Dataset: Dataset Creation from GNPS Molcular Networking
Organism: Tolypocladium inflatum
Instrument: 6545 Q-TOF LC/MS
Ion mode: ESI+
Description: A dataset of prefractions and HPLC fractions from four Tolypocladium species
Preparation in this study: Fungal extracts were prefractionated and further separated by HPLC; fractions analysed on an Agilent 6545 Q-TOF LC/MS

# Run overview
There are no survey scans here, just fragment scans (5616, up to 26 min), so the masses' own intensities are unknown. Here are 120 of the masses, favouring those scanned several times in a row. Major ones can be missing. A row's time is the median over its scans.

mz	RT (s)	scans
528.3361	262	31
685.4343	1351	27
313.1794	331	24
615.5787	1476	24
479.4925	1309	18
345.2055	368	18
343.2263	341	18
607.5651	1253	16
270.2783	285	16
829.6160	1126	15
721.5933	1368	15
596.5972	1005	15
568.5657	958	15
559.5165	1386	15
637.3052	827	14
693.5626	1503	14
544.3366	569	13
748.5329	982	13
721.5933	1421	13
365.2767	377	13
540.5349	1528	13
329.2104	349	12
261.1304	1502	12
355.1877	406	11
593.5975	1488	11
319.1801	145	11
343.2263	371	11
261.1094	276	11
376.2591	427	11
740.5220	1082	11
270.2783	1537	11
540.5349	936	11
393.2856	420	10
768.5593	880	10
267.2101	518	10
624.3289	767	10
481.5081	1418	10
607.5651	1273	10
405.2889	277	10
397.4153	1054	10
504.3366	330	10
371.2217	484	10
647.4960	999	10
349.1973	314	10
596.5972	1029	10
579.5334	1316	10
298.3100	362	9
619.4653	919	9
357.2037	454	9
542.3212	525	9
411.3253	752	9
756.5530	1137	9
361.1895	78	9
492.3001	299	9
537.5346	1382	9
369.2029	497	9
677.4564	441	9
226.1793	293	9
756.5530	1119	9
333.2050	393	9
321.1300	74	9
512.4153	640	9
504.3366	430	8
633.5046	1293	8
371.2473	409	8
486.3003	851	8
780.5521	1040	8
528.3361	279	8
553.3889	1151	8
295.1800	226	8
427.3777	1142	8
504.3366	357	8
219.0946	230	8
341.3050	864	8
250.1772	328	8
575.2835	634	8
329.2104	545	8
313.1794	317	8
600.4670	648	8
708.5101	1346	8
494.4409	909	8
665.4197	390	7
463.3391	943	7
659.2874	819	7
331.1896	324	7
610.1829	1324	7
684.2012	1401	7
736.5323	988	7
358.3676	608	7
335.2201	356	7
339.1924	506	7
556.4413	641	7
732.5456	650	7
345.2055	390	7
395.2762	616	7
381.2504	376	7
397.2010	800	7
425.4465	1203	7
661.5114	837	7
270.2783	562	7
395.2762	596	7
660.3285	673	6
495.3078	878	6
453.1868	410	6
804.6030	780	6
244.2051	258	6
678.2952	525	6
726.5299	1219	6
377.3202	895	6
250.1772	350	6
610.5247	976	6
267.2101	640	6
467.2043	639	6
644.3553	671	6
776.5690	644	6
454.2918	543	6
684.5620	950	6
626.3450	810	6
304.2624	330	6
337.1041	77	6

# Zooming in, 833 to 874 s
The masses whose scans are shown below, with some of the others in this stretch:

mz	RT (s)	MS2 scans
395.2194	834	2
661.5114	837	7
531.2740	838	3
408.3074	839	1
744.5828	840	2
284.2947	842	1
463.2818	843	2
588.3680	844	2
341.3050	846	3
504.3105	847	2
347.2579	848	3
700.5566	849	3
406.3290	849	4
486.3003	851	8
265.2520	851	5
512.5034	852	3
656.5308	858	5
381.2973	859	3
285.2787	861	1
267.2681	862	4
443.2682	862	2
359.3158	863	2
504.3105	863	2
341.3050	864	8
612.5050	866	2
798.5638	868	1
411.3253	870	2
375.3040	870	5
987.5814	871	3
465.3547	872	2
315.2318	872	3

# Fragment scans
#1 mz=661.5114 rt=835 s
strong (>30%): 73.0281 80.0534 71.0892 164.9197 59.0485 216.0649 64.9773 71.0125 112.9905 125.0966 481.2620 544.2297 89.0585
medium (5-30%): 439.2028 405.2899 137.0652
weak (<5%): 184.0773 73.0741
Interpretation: Fragments with one fitting formula: 73.0281 C3H5O2+, 71.0125 C3H3O2+.

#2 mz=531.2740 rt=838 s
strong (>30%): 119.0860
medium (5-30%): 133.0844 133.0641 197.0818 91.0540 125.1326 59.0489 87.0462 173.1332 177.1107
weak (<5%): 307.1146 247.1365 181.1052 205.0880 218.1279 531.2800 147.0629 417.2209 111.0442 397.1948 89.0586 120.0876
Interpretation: Fragments with one fitting formula: 133.0641 C9H9O+, 125.1326 C9H17+, 91.0540 C7H7+, 59.0489 C3H7O+.

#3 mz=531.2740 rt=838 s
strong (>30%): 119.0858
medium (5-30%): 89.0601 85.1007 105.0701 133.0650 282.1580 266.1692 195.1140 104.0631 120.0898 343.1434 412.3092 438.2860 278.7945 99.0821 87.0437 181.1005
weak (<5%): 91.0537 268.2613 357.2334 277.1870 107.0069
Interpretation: Fragments with one fitting formula: 119.0858 C9H11+, 105.0701 C8H9+, 87.0437 C4H7O2+, 85.1007 C6H13+.

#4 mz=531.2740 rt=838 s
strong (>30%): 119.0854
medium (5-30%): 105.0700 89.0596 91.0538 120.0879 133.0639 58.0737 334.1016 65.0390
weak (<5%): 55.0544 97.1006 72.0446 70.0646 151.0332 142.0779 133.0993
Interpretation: Fragments with one fitting formula: 119.0854 C9H11+, 105.0700 C8H9+, 91.0538 C7H7+, 89.0596 C4H9O2+.

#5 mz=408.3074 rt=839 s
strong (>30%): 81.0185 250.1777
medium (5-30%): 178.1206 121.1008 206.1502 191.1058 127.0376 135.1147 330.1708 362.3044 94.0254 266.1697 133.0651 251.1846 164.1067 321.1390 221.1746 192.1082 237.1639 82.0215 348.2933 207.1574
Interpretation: Fragments with one fitting formula: 164.1067 C10H14NO+, 121.1008 C9H13+.

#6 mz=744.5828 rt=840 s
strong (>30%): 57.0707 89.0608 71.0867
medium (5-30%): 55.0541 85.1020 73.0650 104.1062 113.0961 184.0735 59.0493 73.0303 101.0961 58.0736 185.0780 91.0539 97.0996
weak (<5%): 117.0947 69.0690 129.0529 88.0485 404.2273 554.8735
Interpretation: Tentatively CCCCCCCCCCCCCCCCOCCOCCOCCOCCOCCOCCOCCOCCOCCOCCOCCO or a related isomer (C38H78O12, [M+NH4]+). Likely class: Organooxygen compounds. This scan alone may not settle the call.
Structure candidates for C38H78O12 [M+NH4]+, most likely first:
CCCCCCCCCCCCCCCCOCCOCCOCCOCCOCCOCCOCCOCCOCCOCCOCCO: 0.40
none of these: 0.60
Peak assignments:
55.0541 C4H7+
57.0707 C4H9+
59.0493 C3H7O+
69.0690 C5H9+
73.0650 C4H9O+
85.1020 C6H13+
91.0539 C7H7+
101.0961 C6H13O+
113.0961 C7H13O+

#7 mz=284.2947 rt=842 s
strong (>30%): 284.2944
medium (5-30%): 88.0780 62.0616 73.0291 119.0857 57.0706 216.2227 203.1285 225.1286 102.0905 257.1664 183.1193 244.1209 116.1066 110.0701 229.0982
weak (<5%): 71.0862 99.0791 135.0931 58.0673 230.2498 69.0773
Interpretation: Ion formula C18H38NO+; adduct and structure open. This scan alone may not settle the call.

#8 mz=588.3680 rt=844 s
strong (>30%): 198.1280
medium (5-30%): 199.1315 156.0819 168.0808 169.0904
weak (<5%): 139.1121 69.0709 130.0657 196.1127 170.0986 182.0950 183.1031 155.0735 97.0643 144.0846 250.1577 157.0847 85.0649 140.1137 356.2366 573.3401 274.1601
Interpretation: Best ion formula, uncertain: C37H50NO5+. This scan alone may not settle the call.
Structure candidates for C37H49NO5 [M+H]+, most likely first:
terpendole L, CC(C)=CCc1cccc2[nH]c3c(c12)CC1CCC2(O)C45OC4C4OC(C=C(C)C)OC(C)(C)C4OC5CCC2(C)C31C: 0.13
Tolypocladin L, CC(C)=CCc1ccc2c3c([nH]c2c1)C1(C)C(CCC2(O)C45OC4C4OC(C=C(C)C)OC(C)(C)C4OC5CCC12C)C3: 0.07
none of these: 0.80
Peak assignments:
139.1121 C9H15O+
168.0808 C12H10N+
198.1280 C14H16N+

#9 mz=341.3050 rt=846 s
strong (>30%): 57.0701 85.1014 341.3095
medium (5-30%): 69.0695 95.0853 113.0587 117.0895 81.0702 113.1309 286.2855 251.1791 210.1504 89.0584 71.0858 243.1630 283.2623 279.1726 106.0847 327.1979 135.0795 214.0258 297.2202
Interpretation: Best ion formula, uncertain: C21H41O3+.
Peak assignments:
57.0701 C4H9+
69.0695 C5H9+
71.0858 C5H11+
81.0702 C6H9+
85.1014 C6H13+
95.0853 C7H11+
113.0587 C6H9O2+
135.0795 C9H11O+
283.2623 C18H35O2+ loss of C3H6O

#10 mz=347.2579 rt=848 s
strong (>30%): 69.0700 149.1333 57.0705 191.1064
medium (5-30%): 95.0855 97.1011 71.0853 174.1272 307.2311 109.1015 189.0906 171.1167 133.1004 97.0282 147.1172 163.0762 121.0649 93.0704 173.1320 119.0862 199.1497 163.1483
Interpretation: Best ion formula, uncertain: C22H35O3+.
Peak assignments:
57.0705 C4H9+
69.0700 C5H9+
71.0853 C5H11+
93.0704 C7H9+
95.0855 C7H11+
97.0282 C5H5O2+
97.1011 C7H13+
109.1015 C8H13+
119.0862 C9H11+
121.0649 C8H9O+
133.1004 C10H13+
147.1172 C11H15+
149.1333 C11H17+
163.1483 C12H19+
171.1167 C13H15+
173.1320 C13H17+
189.0906 C12H13O2+
191.1064 C12H15O2+

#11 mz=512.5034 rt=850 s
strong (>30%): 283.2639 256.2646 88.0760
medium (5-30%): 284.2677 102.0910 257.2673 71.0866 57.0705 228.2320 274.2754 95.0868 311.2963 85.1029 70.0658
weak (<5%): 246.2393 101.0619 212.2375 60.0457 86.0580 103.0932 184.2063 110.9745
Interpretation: Best ion formula, uncertain: C32H66NO3+. This scan alone may not settle the call.

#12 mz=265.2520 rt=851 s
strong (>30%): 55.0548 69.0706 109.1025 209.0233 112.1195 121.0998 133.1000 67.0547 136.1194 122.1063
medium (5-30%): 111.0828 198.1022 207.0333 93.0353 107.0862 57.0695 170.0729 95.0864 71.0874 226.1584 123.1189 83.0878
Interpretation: Ion formula C18H33O+; adduct and structure open.

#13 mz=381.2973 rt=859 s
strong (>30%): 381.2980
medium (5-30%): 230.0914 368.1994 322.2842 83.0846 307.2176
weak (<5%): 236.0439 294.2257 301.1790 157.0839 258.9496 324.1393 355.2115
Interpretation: Best ion formula, uncertain: C21H42NaO4+. This scan alone may not settle the call.

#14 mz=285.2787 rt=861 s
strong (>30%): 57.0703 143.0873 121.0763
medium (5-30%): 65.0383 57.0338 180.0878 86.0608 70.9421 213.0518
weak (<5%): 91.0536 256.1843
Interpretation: Best ion formula, uncertain: C18H37O2+. Some main peaks are unassigned, so the spectrum may be mixed.

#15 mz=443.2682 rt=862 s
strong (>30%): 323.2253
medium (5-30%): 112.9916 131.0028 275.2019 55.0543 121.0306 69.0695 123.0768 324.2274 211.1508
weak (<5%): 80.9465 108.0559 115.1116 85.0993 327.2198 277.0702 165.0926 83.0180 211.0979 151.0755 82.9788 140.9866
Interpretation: Formula candidates: C21H39N4O4S+ 0.10. Fragments with one fitting formula: 69.0695 C5H9+, 55.0543 C4H7+.

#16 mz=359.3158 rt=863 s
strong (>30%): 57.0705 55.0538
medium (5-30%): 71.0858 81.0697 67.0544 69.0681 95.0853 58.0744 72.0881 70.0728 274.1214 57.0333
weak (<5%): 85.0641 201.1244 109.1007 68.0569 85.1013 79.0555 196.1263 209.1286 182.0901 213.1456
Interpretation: A weak lead: MG 18:0, C21H42O4, [M+H]+.
Peak assignments:
55.0538 C4H7+
57.0333 C3H5O+
57.0705 C4H9+
67.0544 C5H7+
71.0858 C5H11+
81.0697 C6H9+
85.0641 C5H9O+
95.0853 C7H11+

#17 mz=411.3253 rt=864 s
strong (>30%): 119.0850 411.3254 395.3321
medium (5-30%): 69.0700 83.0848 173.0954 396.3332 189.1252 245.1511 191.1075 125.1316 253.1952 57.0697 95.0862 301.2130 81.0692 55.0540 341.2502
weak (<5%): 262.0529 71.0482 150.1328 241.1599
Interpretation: C28H43O2+; most likely C28H42O2 as [M+H]+. No structure assigned.
Structure candidates for C28H42O2 [M+H]+, most likely first:
2,6-ditert-butyl-4-(3,5-ditert-butyl-4-hydroxyphenyl)phenol, CC(C)(C)c1cc(-c2cc(C(C)(C)C)c(O)c(C(C)(C)C)c2)cc(C(C)(C)C)c1O: 0.20
2,4-ditert-butyl-6-(3,5-ditert-butyl-2-hydroxyphenyl)phenol, CC(C)(C)c1cc(-c2cc(C(C)(C)C)cc(C(C)(C)C)c2O)c(O)c(C(C)(C)C)c1: 0.04
none of these: 0.76
Peak assignments:
55.0540 C4H7+
57.0697 C4H9+
69.0700 C5H9+
71.0482 C4H7O+
81.0692 C6H9+
83.0848 C6H11+
95.0862 C7H11+
119.0850 C9H11+
125.1316 C9H17+
173.0954 C12H13O+
253.1952 C19H25+
411.3254 C28H43O2+ precursor

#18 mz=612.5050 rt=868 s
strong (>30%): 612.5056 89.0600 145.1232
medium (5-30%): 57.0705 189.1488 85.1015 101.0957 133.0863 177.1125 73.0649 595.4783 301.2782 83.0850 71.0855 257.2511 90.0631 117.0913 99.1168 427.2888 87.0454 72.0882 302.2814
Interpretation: Tentatively CCCCCCCCCCCCOCCOCCOCCOCCOCCOCCOCCOCCOCCCC or a related isomer (C32H66O9, [M+NH4]+). Likely class: Organooxygen compounds.
Peak assignments:
57.0705 C4H9+
71.0855 C5H11+
73.0649 C4H9O+
83.0850 C6H11+
85.1015 C6H13+
99.1168 C7H15+
101.0957 C6H13O+
117.0913 C6H13O2+
189.1488 C10H21O3+
427.2888 C20H43O9+
595.4783 C32H67O9+ loss of NH3
612.5056 C32H70NO9+ precursor

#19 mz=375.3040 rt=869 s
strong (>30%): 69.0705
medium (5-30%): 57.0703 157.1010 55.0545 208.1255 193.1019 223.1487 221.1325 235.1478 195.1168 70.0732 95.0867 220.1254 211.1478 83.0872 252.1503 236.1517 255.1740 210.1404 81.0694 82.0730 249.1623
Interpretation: Best ion formula, uncertain: C28H39+. This spectrum alone may not be enough to confirm it.
Peak assignments:
55.0545 C4H7+
57.0703 C4H9+
69.0705 C5H9+
81.0694 C6H9+
157.1010 C12H13+
193.1019 C15H13+
195.1168 C15H15+
211.1478 C16H19+
221.1325 C17H17+
223.1487 C17H19+
235.1478 C18H19+

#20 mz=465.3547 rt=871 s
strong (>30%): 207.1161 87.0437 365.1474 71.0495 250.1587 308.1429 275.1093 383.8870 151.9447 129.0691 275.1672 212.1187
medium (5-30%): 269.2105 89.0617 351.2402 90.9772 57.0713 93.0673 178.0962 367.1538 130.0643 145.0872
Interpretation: Ion formula C26H50NaO5+; adduct and structure open. Another ion of the same compound would help confirm this.

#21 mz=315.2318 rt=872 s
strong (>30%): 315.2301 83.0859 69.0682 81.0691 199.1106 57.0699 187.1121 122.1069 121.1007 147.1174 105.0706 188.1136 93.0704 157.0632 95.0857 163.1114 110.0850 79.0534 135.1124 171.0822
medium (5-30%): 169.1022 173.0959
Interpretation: Best ion formula, uncertain: C21H31O2+. This scan alone may not settle the call.
Peak assignments:
57.0699 C4H9+
79.0534 C6H7+
81.0691 C6H9+
83.0859 C6H11+
93.0704 C7H9+
95.0857 C7H11+
105.0706 C8H9+
121.1007 C9H13+
147.1174 C11H15+
163.1114 C11H15O+
173.0959 C12H13O+
187.1121 C13H15O+
199.1106 C14H15O+
315.2301 C21H31O2+ precursor

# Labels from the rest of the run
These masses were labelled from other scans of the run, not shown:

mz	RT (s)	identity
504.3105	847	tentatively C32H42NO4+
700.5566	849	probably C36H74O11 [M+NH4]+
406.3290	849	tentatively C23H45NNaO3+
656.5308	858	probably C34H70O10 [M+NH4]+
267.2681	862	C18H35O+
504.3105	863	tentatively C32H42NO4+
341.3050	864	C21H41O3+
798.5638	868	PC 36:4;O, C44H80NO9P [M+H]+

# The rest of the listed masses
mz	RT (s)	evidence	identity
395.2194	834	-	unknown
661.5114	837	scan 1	unknown
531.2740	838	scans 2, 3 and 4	unknown
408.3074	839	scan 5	unknown
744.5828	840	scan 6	tentatively CCCCCCCCCCCCCCCCOCCOCCOCCOCCOCCOCCOCCOCCOCCOCCOCCO or an isomer, C38H78O12 [M+NH4]+, usually a lab contaminant
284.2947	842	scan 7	probably C18H38NO+
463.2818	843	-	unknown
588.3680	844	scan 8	tentatively C37H50NO5+
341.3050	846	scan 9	tentatively C21H41O3+
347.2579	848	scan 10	tentatively C22H35O3+
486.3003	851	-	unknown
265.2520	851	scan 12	probably C18H33O+
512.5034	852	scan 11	tentatively C32H66NO3+
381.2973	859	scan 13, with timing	probably [M+Na]+ of the molecule that gives 359.3158 (tentatively MG 18:0)
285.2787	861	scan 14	tentatively C18H37O2+ (the spectrum may be mixed)
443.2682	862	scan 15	unknown
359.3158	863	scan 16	tentatively MG 18:0, C21H42O4 [M+H]+
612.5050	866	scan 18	tentatively CCCCCCCCCCCCOCCOCCOCCOCCOCCOCCOCCOCCOCCCC or an isomer, C32H66O9 [M+NH4]+, usually a lab contaminant
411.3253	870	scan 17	probably C28H42O2 [M+H]+
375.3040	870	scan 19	tentatively C28H39+
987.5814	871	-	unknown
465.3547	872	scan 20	probably C26H50NaO5+
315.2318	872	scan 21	tentatively C21H31O2+

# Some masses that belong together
- At 863 s, 2 masses probably come from one molecule, tentatively MG 18:0 (C21H42O4): 359.3158 [M+H]+ and 381.2973 [M+Na]+.